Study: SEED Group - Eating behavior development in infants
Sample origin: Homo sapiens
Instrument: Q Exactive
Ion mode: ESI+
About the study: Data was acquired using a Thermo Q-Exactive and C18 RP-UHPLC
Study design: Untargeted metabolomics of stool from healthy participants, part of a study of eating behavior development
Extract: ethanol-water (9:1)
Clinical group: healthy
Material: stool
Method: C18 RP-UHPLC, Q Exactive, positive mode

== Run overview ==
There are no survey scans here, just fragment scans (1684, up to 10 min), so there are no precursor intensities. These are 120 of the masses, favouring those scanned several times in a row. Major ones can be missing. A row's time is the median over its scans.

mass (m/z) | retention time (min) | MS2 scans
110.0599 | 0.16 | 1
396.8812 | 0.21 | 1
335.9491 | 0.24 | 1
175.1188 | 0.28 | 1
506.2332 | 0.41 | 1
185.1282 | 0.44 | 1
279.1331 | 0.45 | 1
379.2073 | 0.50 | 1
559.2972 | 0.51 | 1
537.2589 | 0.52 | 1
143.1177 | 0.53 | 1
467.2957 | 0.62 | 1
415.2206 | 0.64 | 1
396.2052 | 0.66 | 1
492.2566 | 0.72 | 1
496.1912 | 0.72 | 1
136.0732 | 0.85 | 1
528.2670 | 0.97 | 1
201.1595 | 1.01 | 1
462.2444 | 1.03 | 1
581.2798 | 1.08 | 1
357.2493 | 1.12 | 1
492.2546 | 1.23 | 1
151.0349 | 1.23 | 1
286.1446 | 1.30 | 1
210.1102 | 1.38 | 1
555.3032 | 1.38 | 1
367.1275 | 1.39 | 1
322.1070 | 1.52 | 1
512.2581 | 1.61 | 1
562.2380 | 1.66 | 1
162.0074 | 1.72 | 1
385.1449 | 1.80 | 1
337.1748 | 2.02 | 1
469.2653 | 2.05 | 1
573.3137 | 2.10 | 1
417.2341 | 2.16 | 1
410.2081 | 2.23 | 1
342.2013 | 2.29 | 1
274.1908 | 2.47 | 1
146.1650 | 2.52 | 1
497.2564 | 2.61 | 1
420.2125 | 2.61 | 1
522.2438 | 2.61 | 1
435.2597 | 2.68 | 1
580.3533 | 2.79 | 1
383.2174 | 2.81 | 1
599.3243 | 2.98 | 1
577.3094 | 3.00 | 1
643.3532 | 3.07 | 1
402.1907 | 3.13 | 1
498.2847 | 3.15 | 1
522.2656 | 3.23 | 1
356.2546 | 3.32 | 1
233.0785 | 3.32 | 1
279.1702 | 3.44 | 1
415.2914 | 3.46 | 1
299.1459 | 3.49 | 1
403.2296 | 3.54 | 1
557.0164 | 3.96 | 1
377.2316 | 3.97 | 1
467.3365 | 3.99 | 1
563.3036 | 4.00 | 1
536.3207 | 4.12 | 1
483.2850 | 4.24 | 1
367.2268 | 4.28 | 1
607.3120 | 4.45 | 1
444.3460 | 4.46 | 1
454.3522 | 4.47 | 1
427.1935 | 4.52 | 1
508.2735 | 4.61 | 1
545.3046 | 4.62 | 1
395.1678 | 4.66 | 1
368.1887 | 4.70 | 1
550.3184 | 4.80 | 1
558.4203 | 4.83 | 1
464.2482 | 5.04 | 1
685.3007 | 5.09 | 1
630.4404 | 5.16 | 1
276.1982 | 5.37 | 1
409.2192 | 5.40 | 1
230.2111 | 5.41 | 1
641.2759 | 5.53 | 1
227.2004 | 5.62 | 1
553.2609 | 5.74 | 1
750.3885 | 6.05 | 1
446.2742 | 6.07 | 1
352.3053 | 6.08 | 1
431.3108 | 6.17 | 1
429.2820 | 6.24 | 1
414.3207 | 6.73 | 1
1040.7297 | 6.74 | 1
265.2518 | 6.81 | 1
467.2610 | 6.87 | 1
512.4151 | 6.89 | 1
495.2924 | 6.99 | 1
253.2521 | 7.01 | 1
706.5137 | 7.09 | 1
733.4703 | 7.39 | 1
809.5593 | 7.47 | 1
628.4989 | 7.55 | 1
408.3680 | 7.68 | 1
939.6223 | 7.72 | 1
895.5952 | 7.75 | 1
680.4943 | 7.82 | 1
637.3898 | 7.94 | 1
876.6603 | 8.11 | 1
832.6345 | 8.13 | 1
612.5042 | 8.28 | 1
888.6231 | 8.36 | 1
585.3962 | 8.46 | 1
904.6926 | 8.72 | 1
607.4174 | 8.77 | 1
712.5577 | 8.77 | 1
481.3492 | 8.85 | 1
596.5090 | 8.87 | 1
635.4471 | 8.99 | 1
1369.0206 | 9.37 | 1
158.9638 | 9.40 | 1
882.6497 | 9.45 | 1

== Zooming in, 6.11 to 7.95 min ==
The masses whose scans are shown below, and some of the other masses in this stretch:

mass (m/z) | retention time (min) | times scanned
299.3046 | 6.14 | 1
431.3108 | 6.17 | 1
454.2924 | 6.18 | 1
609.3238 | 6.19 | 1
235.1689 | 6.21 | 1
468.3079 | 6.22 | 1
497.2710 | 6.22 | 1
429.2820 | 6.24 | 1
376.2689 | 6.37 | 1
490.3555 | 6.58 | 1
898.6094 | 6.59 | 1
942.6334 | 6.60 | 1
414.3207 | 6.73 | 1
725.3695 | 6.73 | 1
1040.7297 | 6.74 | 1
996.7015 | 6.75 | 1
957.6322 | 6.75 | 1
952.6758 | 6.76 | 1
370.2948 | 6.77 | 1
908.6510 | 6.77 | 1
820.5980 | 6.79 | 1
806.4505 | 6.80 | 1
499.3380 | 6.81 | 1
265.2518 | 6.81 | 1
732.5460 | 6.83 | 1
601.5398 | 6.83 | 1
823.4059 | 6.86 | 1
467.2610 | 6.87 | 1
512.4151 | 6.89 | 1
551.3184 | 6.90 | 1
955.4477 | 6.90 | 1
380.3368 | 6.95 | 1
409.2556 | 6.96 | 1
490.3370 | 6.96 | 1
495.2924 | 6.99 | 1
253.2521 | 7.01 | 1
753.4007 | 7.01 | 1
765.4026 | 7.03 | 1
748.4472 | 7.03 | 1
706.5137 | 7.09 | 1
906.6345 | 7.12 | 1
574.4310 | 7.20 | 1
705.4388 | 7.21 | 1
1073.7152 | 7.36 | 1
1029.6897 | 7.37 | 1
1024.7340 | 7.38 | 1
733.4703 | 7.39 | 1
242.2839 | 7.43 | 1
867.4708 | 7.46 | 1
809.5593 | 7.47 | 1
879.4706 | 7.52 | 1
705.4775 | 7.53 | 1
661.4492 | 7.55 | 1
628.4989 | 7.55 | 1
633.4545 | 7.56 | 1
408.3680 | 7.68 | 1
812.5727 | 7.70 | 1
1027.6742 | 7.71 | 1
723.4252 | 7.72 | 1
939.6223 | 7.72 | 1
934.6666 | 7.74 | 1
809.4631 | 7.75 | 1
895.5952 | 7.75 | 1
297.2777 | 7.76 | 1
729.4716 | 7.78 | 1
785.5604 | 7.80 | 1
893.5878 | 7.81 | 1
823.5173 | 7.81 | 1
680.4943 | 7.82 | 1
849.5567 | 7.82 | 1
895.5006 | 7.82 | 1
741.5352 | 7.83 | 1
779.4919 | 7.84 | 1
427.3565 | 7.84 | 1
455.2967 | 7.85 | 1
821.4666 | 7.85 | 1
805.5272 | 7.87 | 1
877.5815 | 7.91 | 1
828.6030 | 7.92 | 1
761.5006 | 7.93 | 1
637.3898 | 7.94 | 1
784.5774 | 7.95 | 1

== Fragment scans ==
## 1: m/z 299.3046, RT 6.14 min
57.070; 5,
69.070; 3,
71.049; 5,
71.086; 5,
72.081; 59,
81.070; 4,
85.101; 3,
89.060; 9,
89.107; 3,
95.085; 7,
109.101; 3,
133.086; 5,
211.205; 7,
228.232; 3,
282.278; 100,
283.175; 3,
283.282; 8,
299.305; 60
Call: C18H39N2O+; most likely C18H38N2O as [M+H]+. No structure assigned. Likely class: Fatty Acyls.
Peak formulas, by exact mass:
m/z 57.070 C4H9+
m/z 71.049 C4H7O+
m/z 71.086 C5H11+
m/z 72.081 C4H10N+
m/z 81.070 C6H9+
m/z 95.085 C7H11+
m/z 211.205 C14H27O+ (loss of C4H12N2)
m/z 282.278 C18H36NO+ (loss of NH3)
m/z 299.305 precursor

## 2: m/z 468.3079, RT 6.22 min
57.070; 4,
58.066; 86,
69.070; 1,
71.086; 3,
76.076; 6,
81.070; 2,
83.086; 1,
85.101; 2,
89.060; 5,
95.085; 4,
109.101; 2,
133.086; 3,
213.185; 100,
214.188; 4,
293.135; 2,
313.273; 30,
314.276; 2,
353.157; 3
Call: Ion formula C22H47NO7P+; adduct and structure open. Likely class: Glycerophospholipids. This scan alone may not settle the call.
Peak formulas, by exact mass:
m/z 58.066 C3H8N+
m/z 76.076 C3H10NO+
m/z 89.060 C4H9O2+
m/z 213.185 C13H25O2+
m/z 313.273 C19H37O3+ (loss of C3H10NO4P)

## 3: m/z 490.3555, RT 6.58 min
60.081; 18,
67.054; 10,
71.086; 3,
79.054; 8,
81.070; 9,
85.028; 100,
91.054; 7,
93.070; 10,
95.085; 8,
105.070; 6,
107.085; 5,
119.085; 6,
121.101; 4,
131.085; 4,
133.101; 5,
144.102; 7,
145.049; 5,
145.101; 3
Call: Tentatively the lipid CAR 22:5;O (C29H47NO5, [M+H]+).
Peak formulas, by exact mass:
m/z 60.081 C3H10N+
m/z 67.054 C5H7+
m/z 79.054 C6H7+
m/z 81.070 C6H9+
m/z 85.028 C4H5O2+
m/z 91.054 C7H7+
m/z 93.070 C7H9+
m/z 95.085 C7H11+
m/z 105.070 C8H9+
m/z 107.085 C8H11+
m/z 119.085 C9H11+
m/z 121.101 C9H13+
m/z 144.102 C7H14NO2+
m/z 145.049 C6H9O4+

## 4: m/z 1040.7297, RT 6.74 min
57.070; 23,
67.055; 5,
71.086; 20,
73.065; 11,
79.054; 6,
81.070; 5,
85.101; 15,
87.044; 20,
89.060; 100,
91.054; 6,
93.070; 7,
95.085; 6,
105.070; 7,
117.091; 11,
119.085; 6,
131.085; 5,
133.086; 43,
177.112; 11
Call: Fragments with one fitting formula: 131.085 C10H11+, 119.085 C9H11+, 117.091 C6H13O2+, 105.070 C8H9+, 95.085 C7H11+, 93.070 C7H9+, 91.054 C7H7+, 89.060 C4H9O2+, 87.044 C4H7O2+, 85.101 C6H13+, 81.070 C6H9+, 79.054 C6H7+, 73.065 C4H9O+, 71.086 C5H11+, 67.055 C5H7+, 57.070 C4H9+. No formula scored well. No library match.

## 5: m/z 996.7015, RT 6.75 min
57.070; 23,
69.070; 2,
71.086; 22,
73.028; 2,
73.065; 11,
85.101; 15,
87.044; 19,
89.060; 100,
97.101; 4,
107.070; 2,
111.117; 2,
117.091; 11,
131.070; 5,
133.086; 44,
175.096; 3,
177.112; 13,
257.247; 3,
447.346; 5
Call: C48H102NO19+; most likely C48H98O19 as [M+NH4]+. No structure assigned.
Peak formulas, by exact mass:
m/z 57.070 C4H9+
m/z 71.086 C5H11+
m/z 73.065 C4H9O+
m/z 85.101 C6H13+
m/z 87.044 C4H7O2+
m/z 89.060 C4H9O2+
m/z 117.091 C6H13O2+
m/z 131.070 C6H11O3+
m/z 177.112 C8H17O4+
m/z 447.346 C28H47O4+

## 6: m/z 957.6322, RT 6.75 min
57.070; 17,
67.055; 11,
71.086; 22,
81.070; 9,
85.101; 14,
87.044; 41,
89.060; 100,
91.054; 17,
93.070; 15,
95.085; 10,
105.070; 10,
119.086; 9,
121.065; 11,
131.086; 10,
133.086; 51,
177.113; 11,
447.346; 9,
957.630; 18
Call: [2M+H]+ of C24H46O9; a weak lead is CCCCCCCCCCCC(=O)OCCOCCOCCOCCOCCOCC(=O)O or something close to it. Another ion of the same compound would help confirm this.
Peak formulas, by exact mass:
m/z 57.070 C4H9+
m/z 67.055 C5H7+
m/z 71.086 C5H11+
m/z 81.070 C6H9+
m/z 85.101 C6H13+
m/z 87.044 C4H7O2+
m/z 89.060 C4H9O2+
m/z 91.054 C7H7+
m/z 93.070 C7H9+
m/z 95.085 C7H11+
m/z 105.070 C8H9+
m/z 119.086 C9H11+
m/z 121.065 C8H9O+
m/z 131.086 C10H11+
m/z 177.113 C8H17O4+
m/z 447.346 C28H47O4+
m/z 957.630 precursor

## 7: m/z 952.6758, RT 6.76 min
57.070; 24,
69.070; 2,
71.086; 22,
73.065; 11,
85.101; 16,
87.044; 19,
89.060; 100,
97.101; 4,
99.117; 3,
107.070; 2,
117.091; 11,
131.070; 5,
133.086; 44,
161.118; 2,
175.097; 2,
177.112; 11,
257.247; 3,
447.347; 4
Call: [M+NH4]+ of C46H94O18; a weak lead is CCCCCCCCCCCCOCCOCCOCCOCCOCCOCCOCCOCCOCCOCCOCCOCCOCCOCCOCCOCCOCCO or something close to it.
Peak formulas, by exact mass:
m/z 57.070 C4H9+
m/z 71.086 C5H11+
m/z 73.065 C4H9O+
m/z 85.101 C6H13+
m/z 87.044 C4H7O2+
m/z 89.060 C4H9O2+
m/z 117.091 C6H13O2+
m/z 131.070 C6H11O3+
m/z 177.112 C8H17O4+
m/z 447.347 C28H47O4+

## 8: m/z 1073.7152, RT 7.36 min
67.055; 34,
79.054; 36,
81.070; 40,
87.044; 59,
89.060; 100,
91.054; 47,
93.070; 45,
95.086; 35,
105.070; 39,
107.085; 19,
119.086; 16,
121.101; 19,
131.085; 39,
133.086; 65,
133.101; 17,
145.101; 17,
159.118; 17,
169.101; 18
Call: Fragments with one fitting formula: 169.101 C13H13+, 145.101 C11H13+, 131.085 C10H11+, 121.101 C9H13+, 119.086 C9H11+, 107.085 C8H11+, 105.070 C8H9+, 95.086 C7H11+, 93.070 C7H9+, 91.054 C7H7+, 89.060 C4H9O2+, 87.044 C4H7O2+, 81.070 C6H9+, 79.054 C6H7+, 67.055 C5H7+. No formula scored well. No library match.

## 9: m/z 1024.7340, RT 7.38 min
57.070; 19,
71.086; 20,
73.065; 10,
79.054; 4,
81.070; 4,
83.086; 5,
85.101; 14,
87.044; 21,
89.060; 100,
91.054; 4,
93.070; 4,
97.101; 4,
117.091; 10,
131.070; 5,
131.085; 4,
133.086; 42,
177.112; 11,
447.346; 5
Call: [M+NH4]+ of C50H102O19; a weak lead is CCCCCCCCCCCCCCOCCOCCOCCOCCOCCOCCOCCOCCOCCOCCOCCOCCOCCOCCOCCOCCOCCOCCO or something close to it.
Peak formulas, by exact mass:
m/z 57.070 C4H9+
m/z 71.086 C5H11+
m/z 73.065 C4H9O+
m/z 79.054 C6H7+
m/z 81.070 C6H9+
m/z 83.086 C6H11+
m/z 85.101 C6H13+
m/z 87.044 C4H7O2+
m/z 89.060 C4H9O2+
m/z 91.054 C7H7+
m/z 93.070 C7H9+
m/z 117.091 C6H13O2+
m/z 131.070 C6H11O3+
m/z 131.085 C10H11+
m/z 177.112 C8H17O4+
m/z 447.346 C28H47O4+
Chance of each structure for C50H102O19 [M+NH4]+:
CCCCCCCCCCCCCCOCCOCCOCCOCCOCCOCCOCCOCCOCCOCCOCCOCCOCCOCCOCCOCCOCCOCCO 0.33
something else 0.67

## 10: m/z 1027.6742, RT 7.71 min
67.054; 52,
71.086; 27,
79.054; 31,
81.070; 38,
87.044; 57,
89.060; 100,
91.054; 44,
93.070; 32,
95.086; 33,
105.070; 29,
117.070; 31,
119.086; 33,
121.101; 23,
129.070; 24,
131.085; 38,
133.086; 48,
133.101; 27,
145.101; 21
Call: C50H100NaO19+; most likely C50H100O19 as [M+Na]+. No structure assigned. Another ion of the same compound would help confirm this.
Peak formulas, by exact mass:
m/z 67.054 C5H7+
m/z 71.086 C5H11+
m/z 79.054 C6H7+
m/z 81.070 C6H9+
m/z 87.044 C4H7O2+
m/z 89.060 C4H9O2+
m/z 91.054 C7H7+
m/z 93.070 C7H9+
m/z 95.086 C7H11+
m/z 105.070 C8H9+
m/z 117.070 C9H9+
m/z 119.086 C9H11+
m/z 121.101 C9H13+
m/z 129.070 C10H9+
m/z 131.085 C10H11+
m/z 145.101 C11H13+

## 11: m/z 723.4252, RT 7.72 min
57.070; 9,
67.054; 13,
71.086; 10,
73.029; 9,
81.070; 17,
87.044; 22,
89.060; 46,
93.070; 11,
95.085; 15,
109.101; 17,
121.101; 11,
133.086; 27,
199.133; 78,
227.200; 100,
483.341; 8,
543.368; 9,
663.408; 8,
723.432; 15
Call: Fragments with one fitting formula: 121.101 C9H13+, 109.101 C8H13+, 95.085 C7H11+, 93.070 C7H9+, 89.060 C4H9O2+, 87.044 C4H7O2+, 81.070 C6H9+, 73.029 C3H5O2+, 71.086 C5H11+, 67.054 C5H7+, 57.070 C4H9+. No formula scored well. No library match.

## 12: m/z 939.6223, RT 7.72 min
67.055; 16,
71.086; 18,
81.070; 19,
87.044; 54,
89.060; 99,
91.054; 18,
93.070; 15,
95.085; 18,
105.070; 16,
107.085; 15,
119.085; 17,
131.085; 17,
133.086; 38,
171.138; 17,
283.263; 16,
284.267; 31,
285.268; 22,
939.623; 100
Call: [M+Na]+ of C46H92O17; a weak lead is CCCCCCCCCCCCCCCC(=O)OCCOCCOCCOCCOCCOCCOCCOCCOCCOCCOCCOCCOCCOCCOCCO or something close to it. Another ion of the same compound would help confirm this.
Peak formulas, by exact mass:
m/z 67.055 C5H7+
m/z 71.086 C5H11+
m/z 81.070 C6H9+
m/z 87.044 C4H7O2+
m/z 89.060 C4H9O2+
m/z 91.054 C7H7+
m/z 93.070 C7H9+
m/z 95.085 C7H11+
m/z 105.070 C8H9+
m/z 107.085 C8H11+
m/z 119.085 C9H11+
m/z 131.085 C10H11+
m/z 171.138 C10H19O2+
m/z 283.263 C18H35O2+
m/z 939.623 precursor

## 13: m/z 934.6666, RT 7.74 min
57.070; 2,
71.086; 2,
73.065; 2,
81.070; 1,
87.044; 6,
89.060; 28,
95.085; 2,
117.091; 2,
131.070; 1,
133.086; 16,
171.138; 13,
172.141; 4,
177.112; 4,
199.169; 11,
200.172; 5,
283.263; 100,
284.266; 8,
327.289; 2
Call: Appears at about the same time as scan 12, and the two masses fit one molecule, C46H92O17, as [M+Na]+ there and [M+NH4]+ here. [M+NH4]+ of C46H92O17; probably CCCCCCCCCCCCCCCC(=O)OCCOCCOCCOCCOCCOCCOCCOCCOCCOCCOCCOCCOCCOCCOCCO or a near isomer.
Peak formulas, by exact mass:
m/z 87.044 C4H7O2+
m/z 89.060 C4H9O2+
m/z 171.138 C10H19O2+
m/z 199.169 C12H23O2+
m/z 283.263 C18H35O2+

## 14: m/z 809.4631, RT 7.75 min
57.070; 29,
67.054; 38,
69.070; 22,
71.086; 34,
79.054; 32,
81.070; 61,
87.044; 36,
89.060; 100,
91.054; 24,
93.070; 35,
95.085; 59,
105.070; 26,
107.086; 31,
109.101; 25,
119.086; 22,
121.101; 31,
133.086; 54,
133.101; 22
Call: Fragments with one fitting formula: 121.101 C9H13+, 119.086 C9H11+, 109.101 C8H13+, 107.086 C8H11+, 105.070 C8H9+, 95.085 C7H11+, 93.070 C7H9+, 91.054 C7H7+, 89.060 C4H9O2+, 87.044 C4H7O2+, 81.070 C6H9+, 79.054 C6H7+, 71.086 C5H11+, 69.070 C5H9+, 67.054 C5H7+, 57.070 C4H9+. No formula scored well. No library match.

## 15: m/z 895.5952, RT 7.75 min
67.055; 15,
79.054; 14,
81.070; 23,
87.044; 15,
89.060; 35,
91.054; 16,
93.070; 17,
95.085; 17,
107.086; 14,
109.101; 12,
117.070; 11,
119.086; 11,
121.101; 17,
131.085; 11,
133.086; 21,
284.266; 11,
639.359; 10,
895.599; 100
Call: Tentative composition C44H88NaO16+. Another ion of the same compound would help confirm this.
Peak formulas, by exact mass:
m/z 67.055 C5H7+
m/z 79.054 C6H7+
m/z 81.070 C6H9+
m/z 87.044 C4H7O2+
m/z 89.060 C4H9O2+
m/z 91.054 C7H7+
m/z 93.070 C7H9+
m/z 95.085 C7H11+
m/z 107.086 C8H11+
m/z 109.101 C8H13+
m/z 117.070 C9H9+
m/z 119.086 C9H11+
m/z 121.101 C9H13+
m/z 131.085 C10H11+
m/z 639.359 C28H56NaO14+
m/z 895.599 precursor

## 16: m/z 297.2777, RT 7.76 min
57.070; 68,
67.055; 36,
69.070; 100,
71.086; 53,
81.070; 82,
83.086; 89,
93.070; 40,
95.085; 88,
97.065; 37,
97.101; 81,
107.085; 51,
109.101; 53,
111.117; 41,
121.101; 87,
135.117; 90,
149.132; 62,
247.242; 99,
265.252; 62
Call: Tentatively the lipid FA 18:1 methyl ester (C19H36O2, [M+H]+).
Peak formulas, by exact mass:
m/z 57.070 C4H9+
m/z 67.055 C5H7+
m/z 69.070 C5H9+
m/z 71.086 C5H11+
m/z 81.070 C6H9+
m/z 83.086 C6H11+
m/z 93.070 C7H9+
m/z 95.085 C7H11+
m/z 97.065 C6H9O+
m/z 97.101 C7H13+
m/z 107.085 C8H11+
m/z 109.101 C8H13+ (loss of C11H24O2)
m/z 111.117 C8H15+ (loss of C11H22O2)
m/z 121.101 C9H13+
m/z 135.117 C10H15+
m/z 149.132 C11H17+
m/z 247.242 C18H31+
m/z 265.252 C18H33O+ (loss of CH4O)

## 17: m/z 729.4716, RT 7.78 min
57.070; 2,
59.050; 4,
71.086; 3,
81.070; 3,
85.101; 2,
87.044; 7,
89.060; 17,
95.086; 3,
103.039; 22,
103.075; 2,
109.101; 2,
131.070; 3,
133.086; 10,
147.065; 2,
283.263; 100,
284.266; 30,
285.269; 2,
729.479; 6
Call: Tentative composition C37H70NaO12+. Another ion of the same compound would help confirm this.
Peak formulas, by exact mass:
m/z 87.044 C4H7O2+
m/z 89.060 C4H9O2+
m/z 103.039 C4H7O3+
m/z 283.263 C18H35O2+
m/z 729.479 precursor

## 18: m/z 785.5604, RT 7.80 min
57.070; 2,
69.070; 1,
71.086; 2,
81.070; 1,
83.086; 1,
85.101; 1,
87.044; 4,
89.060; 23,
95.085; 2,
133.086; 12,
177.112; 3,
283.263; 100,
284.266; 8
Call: [M+H]+ of C40H80O14; probably CCCCCCCCCCCCCCCC(=O)OCCOCCOCCOCCOCCOCCOCCOCCOCCOCCOCCOCCO or a near isomer.
Peak formulas, by exact mass:
m/z 87.044 C4H7O2+
m/z 89.060 C4H9O2+
m/z 283.263 C18H35O2+

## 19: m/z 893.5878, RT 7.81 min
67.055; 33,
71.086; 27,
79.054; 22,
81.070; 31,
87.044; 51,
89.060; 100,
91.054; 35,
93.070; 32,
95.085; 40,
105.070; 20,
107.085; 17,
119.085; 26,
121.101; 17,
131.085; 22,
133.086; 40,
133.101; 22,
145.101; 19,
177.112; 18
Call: Fragments with one fitting formula: 145.101 C11H13+, 131.085 C10H11+, 121.101 C9H13+, 119.085 C9H11+, 107.085 C8H11+, 105.070 C8H9+, 95.085 C7H11+, 93.070 C7H9+, 91.054 C7H7+, 89.060 C4H9O2+, 87.044 C4H7O2+, 81.070 C6H9+, 79.054 C6H7+, 71.086 C5H11+, 67.055 C5H7+. No formula scored well. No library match.

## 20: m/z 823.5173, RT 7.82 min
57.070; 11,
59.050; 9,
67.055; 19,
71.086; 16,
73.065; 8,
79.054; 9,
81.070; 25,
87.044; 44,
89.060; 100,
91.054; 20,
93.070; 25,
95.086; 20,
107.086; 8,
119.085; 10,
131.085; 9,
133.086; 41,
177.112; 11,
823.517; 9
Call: Comes out with scan 18, and the two masses fit one molecule, C40H80O14, as [M+H]+ there and [M+K]+ here. [M+K]+ of C40H80O14; a weak lead is CCCCCCCCCCCCCCCC(=O)OCCOCCOCCOCCOCCOCCOCCOCCOCCOCCOCCOCCO or something close to it. Another ion of the same compound would help confirm this.
Peak formulas, by exact mass:
m/z 57.070 C4H9+
m/z 59.050 C3H7O+
m/z 67.055 C5H7+
m/z 71.086 C5H11+
m/z 73.065 C4H9O+
m/z 79.054 C6H7+
m/z 81.070 C6H9+
m/z 87.044 C4H7O2+
m/z 89.060 C4H9O2+
m/z 91.054 C7H7+
m/z 93.070 C7H9+
m/z 95.086 C7H11+
m/z 107.086 C8H11+
m/z 119.085 C9H11+
m/z 131.085 C10H11+
m/z 177.112 C8H17O4+
m/z 823.517 precursor

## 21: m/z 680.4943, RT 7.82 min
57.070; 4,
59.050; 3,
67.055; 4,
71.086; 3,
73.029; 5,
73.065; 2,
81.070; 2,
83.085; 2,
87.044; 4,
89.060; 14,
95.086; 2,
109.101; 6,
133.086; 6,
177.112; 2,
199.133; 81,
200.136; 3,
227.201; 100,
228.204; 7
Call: C35H70NO11+; most likely C35H66O11 as [M+NH4]+. No structure assigned.
Peak formulas, by exact mass:
m/z 57.070 C4H9+
m/z 67.055 C5H7+
m/z 73.029 C3H5O2+
m/z 89.060 C4H9O2+
m/z 109.101 C8H13+
m/z 199.133 C11H19O3+
m/z 227.201 C14H27O2+

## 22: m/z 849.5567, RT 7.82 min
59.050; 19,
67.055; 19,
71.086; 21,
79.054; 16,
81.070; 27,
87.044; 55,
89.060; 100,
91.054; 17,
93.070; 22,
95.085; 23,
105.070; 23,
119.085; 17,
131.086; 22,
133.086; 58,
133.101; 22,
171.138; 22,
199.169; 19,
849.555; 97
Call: C42H82NaO15+; most likely C42H82O15 as [M+Na]+. No structure assigned. Another ion of the same compound would help confirm this.
Peak formulas, by exact mass:
m/z 59.050 C3H7O+
m/z 67.055 C5H7+
m/z 71.086 C5H11+
m/z 79.054 C6H7+
m/z 81.070 C6H9+
m/z 87.044 C4H7O2+
m/z 89.060 C4H9O2+
m/z 91.054 C7H7+
m/z 93.070 C7H9+
m/z 95.085 C7H11+
m/z 105.070 C8H9+
m/z 119.085 C9H11+
m/z 131.086 C10H11+
m/z 171.138 C10H19O2+
m/z 199.169 C12H23O2+
m/z 849.555 precursor

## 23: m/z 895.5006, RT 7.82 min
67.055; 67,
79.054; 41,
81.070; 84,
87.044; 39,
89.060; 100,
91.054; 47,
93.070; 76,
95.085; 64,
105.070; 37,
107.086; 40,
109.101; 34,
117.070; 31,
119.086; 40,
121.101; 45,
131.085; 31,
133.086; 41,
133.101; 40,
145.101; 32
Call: Fragments with one fitting formula: 145.101 C11H13+, 131.085 C10H11+, 121.101 C9H13+, 119.086 C9H11+, 117.070 C9H9+, 109.101 C8H13+, 107.086 C8H11+, 105.070 C8H9+, 95.085 C7H11+, 93.070 C7H9+, 91.054 C7H7+, 89.060 C4H9O2+, 87.044 C4H7O2+, 81.070 C6H9+, 79.054 C6H7+, 67.055 C5H7+. No formula scored well. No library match. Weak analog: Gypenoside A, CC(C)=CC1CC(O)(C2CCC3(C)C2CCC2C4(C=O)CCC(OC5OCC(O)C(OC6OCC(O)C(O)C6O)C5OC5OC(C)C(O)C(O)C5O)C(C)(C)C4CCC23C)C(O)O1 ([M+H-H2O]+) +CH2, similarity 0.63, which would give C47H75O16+.

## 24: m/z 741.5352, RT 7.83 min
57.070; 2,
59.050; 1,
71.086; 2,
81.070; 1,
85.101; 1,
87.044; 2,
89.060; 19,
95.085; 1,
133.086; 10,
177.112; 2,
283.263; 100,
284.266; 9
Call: [M+H]+ of C38H76O13; probably CCCCCCCCCCCCCCCC(=O)OCCOCCOCCOCCOCCOCCOCCOCCOCCOCCOCCO or a near isomer.
Peak formulas, by exact mass:
m/z 89.060 C4H9O2+
m/z 283.263 C18H35O2+

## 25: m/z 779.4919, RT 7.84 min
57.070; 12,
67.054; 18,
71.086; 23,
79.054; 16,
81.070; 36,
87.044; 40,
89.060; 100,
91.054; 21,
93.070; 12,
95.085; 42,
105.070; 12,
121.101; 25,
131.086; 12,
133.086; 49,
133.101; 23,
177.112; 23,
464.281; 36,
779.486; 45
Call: Elutes with scan 24, and together they fit one molecule, C38H76O13, as [M+H]+ there and [M+K]+ here. [M+K]+ of C38H76O13; a weak lead is CCCCCCCCCCCCCCCC(=O)OCCOCCOCCOCCOCCOCCOCCOCCOCCOCCOCCO or something close to it. Another ion of the same compound would help confirm this.
Peak formulas, by exact mass:
m/z 57.070 C4H9+
m/z 67.054 C5H7+
m/z 71.086 C5H11+
m/z 79.054 C6H7+
m/z 81.070 C6H9+
m/z 87.044 C4H7O2+
m/z 89.060 C4H9O2+
m/z 91.054 C7H7+
m/z 93.070 C7H9+
m/z 95.085 C7H11+
m/z 105.070 C8H9+
m/z 121.101 C9H13+
m/z 131.086 C10H11+
m/z 177.112 C8H17O4+
m/z 779.486 precursor

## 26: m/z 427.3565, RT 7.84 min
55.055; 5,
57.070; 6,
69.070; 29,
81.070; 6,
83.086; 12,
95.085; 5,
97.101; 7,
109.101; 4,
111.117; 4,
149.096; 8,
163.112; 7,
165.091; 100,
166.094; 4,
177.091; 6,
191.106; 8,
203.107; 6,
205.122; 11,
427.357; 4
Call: C29H47O2+; most likely C29H46O2 as [M+H]+. No structure assigned. Likely class: Prenol lipids.
Peak formulas, by exact mass:
m/z 55.055 C4H7+
m/z 57.070 C4H9+
m/z 69.070 C5H9+
m/z 81.070 C6H9+
m/z 83.086 C6H11+
m/z 95.085 C7H11+
m/z 97.101 C7H13+
m/z 149.096 C10H13O+
m/z 163.112 C11H15O+
m/z 165.091 C10H13O2+
m/z 177.091 C11H13O2+
m/z 191.106 C12H15O2+
m/z 203.107 C13H15O2+
m/z 205.122 C13H17O2+
m/z 427.357 precursor
Chance of each structure for C29H46O2 [M+H]+:
CC(C)=CCCC(C)=CCCC(C)CCCC1(C)CCc2c(C)c(O)c(C)c(C)c2O1 0.49
something else 0.51

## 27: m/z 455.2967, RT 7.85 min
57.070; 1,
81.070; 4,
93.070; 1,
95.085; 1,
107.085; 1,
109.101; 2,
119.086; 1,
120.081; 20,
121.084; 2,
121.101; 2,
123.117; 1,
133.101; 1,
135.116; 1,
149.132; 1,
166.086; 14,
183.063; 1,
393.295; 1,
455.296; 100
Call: Fragments with one fitting formula: 123.117 C9H15+, 121.101 C9H13+, 120.081 C8H10N+, 109.101 C8H13+, 107.085 C8H11+, 93.070 C7H9+, 81.070 C6H9+. No formula scored well. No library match.

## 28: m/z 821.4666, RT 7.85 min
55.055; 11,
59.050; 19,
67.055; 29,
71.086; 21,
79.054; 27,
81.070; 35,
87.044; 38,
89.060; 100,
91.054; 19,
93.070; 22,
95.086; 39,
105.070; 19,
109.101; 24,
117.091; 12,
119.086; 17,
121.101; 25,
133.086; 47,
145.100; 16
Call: Fragments with one fitting formula: 121.101 C9H13+, 119.086 C9H11+, 117.091 C6H13O2+, 109.101 C8H13+, 105.070 C8H9+, 95.086 C7H11+, 93.070 C7H9+, 91.054 C7H7+, 89.060 C4H9O2+, 87.044 C4H7O2+, 81.070 C6H9+, 79.054 C6H7+, 71.086 C5H11+, 67.055 C5H7+, 59.050 C3H7O+, 55.055 C4H7+. No formula scored well. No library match. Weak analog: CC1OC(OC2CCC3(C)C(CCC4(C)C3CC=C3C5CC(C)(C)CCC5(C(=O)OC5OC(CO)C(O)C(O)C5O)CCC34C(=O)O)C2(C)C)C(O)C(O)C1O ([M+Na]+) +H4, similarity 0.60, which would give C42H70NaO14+.

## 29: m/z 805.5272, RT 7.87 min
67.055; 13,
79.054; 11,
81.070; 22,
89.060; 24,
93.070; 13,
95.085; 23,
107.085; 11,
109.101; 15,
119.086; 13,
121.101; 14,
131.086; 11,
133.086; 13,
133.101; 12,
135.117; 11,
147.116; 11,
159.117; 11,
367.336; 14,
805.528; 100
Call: Tentative composition C40H78NaO14+. Another ion of the same compound would help confirm this.
Peak formulas, by exact mass:
m/z 67.055 C5H7+
m/z 79.054 C6H7+
m/z 81.070 C6H9+
m/z 89.060 C4H9O2+
m/z 93.070 C7H9+
m/z 95.085 C7H11+
m/z 107.085 C8H11+
m/z 109.101 C8H13+
m/z 119.086 C9H11+
m/z 121.101 C9H13+
m/z 131.086 C10H11+
m/z 135.117 C10H15+
m/z 147.116 C11H15+
m/z 159.117 C12H15+
m/z 367.336 C27H43+
m/z 805.528 precursor

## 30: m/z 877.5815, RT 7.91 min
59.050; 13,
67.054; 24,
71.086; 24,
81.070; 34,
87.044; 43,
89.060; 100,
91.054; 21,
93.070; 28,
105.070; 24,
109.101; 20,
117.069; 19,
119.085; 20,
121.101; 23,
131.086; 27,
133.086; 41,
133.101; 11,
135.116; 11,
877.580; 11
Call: Fragments with one fitting formula: 135.116 C10H15+, 131.086 C10H11+, 121.101 C9H13+, 119.085 C9H11+, 117.069 C9H9+, 109.101 C8H13+, 105.070 C8H9+, 93.070 C7H9+, 91.054 C7H7+, 89.060 C4H9O2+, 87.044 C4H7O2+, 81.070 C6H9+, 71.086 C5H11+, 67.054 C5H7+, 59.050 C3H7O+. No formula scored well. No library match.

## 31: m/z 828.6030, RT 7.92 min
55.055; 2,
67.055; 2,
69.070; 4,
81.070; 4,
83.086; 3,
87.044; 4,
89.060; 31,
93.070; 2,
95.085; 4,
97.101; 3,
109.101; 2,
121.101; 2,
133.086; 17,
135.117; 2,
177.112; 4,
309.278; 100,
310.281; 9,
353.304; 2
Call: [M+NH4]+ of C42H82O14; a weak lead is CCCCCCCCC=CCCCCCCCC(=O)OCCOCCOCCOCCOCCOCCOCCOCCOCCOCCOCCOCCO or something close to it.
Peak formulas, by exact mass:
m/z 87.044 C4H7O2+
m/z 89.060 C4H9O2+
m/z 177.112 C8H17O4+
m/z 309.278 C20H37O2+

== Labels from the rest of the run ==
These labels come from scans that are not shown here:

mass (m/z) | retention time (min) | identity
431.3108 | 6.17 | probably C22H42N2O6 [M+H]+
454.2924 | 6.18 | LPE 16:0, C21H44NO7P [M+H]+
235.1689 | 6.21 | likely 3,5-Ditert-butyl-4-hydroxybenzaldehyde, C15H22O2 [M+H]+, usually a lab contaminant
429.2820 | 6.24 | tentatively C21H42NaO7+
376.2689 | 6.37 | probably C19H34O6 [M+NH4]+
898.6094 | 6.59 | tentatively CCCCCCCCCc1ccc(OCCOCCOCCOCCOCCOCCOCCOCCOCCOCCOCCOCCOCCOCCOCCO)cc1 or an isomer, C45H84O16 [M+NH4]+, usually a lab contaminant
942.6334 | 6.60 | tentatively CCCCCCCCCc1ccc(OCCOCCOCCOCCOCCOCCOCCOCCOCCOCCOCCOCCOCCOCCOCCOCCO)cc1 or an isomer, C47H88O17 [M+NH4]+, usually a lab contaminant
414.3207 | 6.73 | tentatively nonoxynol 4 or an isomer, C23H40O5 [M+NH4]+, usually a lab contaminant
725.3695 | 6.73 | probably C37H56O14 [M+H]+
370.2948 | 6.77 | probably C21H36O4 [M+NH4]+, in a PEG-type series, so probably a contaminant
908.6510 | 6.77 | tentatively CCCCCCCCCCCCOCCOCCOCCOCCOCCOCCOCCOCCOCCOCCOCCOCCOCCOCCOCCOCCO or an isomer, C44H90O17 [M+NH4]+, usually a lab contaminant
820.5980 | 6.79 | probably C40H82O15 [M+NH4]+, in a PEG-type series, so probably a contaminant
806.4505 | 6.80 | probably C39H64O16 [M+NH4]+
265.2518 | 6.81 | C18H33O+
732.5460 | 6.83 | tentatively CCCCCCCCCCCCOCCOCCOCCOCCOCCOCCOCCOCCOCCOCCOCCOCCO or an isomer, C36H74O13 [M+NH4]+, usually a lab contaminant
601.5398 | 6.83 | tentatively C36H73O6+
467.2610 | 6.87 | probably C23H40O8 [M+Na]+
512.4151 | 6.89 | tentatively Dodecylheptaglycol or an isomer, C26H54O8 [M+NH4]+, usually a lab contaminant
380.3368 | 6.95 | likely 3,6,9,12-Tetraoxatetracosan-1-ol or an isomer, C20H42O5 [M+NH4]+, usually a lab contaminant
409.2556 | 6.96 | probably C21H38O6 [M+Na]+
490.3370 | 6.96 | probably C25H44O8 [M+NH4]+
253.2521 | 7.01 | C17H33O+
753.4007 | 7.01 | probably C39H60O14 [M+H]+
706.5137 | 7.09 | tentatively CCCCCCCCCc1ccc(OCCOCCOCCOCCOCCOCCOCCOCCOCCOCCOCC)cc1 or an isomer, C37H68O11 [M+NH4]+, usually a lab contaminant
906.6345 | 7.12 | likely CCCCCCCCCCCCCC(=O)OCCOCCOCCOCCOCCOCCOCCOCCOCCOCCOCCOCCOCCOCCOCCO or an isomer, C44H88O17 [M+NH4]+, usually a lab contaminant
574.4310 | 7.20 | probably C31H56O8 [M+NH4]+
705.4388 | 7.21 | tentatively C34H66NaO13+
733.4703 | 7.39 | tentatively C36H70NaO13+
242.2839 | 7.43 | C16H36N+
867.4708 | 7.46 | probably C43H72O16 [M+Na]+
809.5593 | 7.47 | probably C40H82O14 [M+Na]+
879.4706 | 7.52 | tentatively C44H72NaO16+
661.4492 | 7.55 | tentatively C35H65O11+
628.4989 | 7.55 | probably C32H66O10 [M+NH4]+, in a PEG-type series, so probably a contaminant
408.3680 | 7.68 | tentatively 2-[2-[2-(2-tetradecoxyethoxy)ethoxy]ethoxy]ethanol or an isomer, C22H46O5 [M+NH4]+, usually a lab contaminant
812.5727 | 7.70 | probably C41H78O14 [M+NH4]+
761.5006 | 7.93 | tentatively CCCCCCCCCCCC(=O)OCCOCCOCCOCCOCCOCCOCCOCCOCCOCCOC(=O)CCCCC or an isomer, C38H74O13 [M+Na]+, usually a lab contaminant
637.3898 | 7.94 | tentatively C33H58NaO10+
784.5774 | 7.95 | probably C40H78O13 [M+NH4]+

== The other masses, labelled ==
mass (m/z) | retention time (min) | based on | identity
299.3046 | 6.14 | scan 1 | probably C18H38N2O [M+H]+
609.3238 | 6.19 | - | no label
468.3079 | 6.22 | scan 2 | probably C22H47NO7P+
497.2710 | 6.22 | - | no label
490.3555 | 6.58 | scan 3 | tentatively CAR 22:5;O, C29H47NO5 [M+H]+
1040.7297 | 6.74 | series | probably a PEG-type polymer or detergent, one of a series with steps of C2H4O
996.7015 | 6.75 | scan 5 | probably C48H98O19 [M+NH4]+, in a PEG-type series, so probably a contaminant
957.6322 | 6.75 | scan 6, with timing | tentatively CCCCCCCCCCCC(=O)OCCOCCOCCOCCOCCOCC(=O)O or an isomer, C24H46O9 [2M+H]+, usually a lab contaminant, though it may just be [M+Na]+ of the molecule that gives 952.6758 (C46H94O18), usually a lab contaminant
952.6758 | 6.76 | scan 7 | tentatively CCCCCCCCCCCCOCCOCCOCCOCCOCCOCCOCCOCCOCCOCCOCCOCCOCCOCCOCCOCCOCCO or an isomer, C46H94O18 [M+NH4]+, usually a lab contaminant
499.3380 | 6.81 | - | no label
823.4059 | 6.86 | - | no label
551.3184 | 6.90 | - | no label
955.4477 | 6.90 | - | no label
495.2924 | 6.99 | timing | probably [M+Na]+ of the molecule that gives 490.3370 (C25H44O8)
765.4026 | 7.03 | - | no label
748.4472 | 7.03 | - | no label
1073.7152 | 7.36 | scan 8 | no label
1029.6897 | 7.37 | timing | probably [M+Na]+ of the molecule that gives 1024.7340 (C50H102O19), usually a lab contaminant
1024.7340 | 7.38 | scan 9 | tentatively CCCCCCCCCCCCCCOCCOCCOCCOCCOCCOCCOCCOCCOCCOCCOCCOCCOCCOCCOCCOCCOCCOCCO or an isomer, C50H102O19 [M+NH4]+, usually a lab contaminant
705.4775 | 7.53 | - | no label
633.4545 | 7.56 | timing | probably [M+Na]+ of the molecule that gives 628.4989 (C32H66O10), in a PEG-type series, so probably a contaminant
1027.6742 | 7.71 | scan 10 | probably C50H100O19 [M+Na]+
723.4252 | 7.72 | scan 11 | no label
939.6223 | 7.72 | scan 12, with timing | probably [M+Na]+ of the molecule that gives 934.6666 (C46H92O17), usually a lab contaminant
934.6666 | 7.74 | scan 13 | likely CCCCCCCCCCCCCCCC(=O)OCCOCCOCCOCCOCCOCCOCCOCCOCCOCCOCCOCCOCCOCCOCCO or an isomer, C46H92O17 [M+NH4]+, usually a lab contaminant
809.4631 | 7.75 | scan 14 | no label
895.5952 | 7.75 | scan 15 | tentatively C44H88NaO16+
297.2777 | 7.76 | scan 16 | tentatively FA 18:1 methyl ester, C19H36O2 [M+H]+
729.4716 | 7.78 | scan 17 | tentatively C37H70NaO12+
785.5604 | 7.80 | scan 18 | likely CCCCCCCCCCCCCCCC(=O)OCCOCCOCCOCCOCCOCCOCCOCCOCCOCCOCCOCCO or an isomer, C40H80O14 [M+H]+, usually a lab contaminant
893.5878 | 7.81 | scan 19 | no label
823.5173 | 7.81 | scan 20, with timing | probably [M+K]+ of the molecule that gives 785.5604 (C40H80O14), usually a lab contaminant
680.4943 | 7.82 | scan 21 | probably C35H66O11 [M+NH4]+
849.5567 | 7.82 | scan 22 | probably C42H82O15 [M+Na]+
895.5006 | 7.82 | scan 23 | no label
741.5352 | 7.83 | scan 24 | likely CCCCCCCCCCCCCCCC(=O)OCCOCCOCCOCCOCCOCCOCCOCCOCCOCCOCCO or an isomer, C38H76O13 [M+H]+, usually a lab contaminant
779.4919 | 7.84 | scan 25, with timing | probably [M+K]+ of the molecule that gives 741.5352 (C38H76O13), usually a lab contaminant
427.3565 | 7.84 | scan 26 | probably C29H46O2 [M+H]+
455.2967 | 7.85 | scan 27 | no label
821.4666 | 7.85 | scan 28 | no label
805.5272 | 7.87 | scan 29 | tentatively C40H78NaO14+
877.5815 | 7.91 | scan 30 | no label
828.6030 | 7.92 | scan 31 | tentatively CCCCCCCCC=CCCCCCCCC(=O)OCCOCCOCCOCCOCCOCCOCCOCCOCCOCCOCCOCCO or an isomer, C42H82O14 [M+NH4]+, usually a lab contaminant

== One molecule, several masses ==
- At 6.96 min, 2 masses probably come from one molecule, C25H44O8: 490.3370 [M+NH4]+ and 495.2924 [M+Na]+.
- At 7.38 min, 2 masses probably come from one molecule, tentatively CCCCCCCCCCCCCCOCCOCCOCCOCCOCCOCCOCCOCCOCCOCCOCCOCCOCCOCCOCCOCCOCCOCCO or an isomer (C50H102O19), usually a lab contaminant: 1024.7340 [M+NH4]+ and 1029.6897 [M+Na]+.
- At 7.55 min, 2 masses probably come from one molecule, C32H66O10, in a PEG-type series, so probably a contaminant: 628.4989 [M+NH4]+ and 633.4545 [M+Na]+.
- At 7.74 min, 2 masses probably come from one molecule, likely CCCCCCCCCCCCCCCC(=O)OCCOCCOCCOCCOCCOCCOCCOCCOCCOCCOCCOCCOCCOCCOCCO or an isomer (C46H92O17), usually a lab contaminant: 934.6666 [M+NH4]+ and 939.6223 [M+Na]+.
- At 7.80 min, 2 masses probably come from one molecule, likely CCCCCCCCCCCCCCCC(=O)OCCOCCOCCOCCOCCOCCOCCOCCOCCOCCOCCOCCO or an isomer (C40H80O14), usually a lab contaminant: 785.5604 [M+H]+ and 823.5173 [M+K]+.
- At 7.83 min, 2 masses probably come from one molecule, likely CCCCCCCCCCCCCCCC(=O)OCCOCCOCCOCCOCCOCCOCCOCCOCCOCCOCCO or an isomer (C38H76O13), usually a lab contaminant: 741.5352 [M+H]+ and 779.4919 [M+K]+.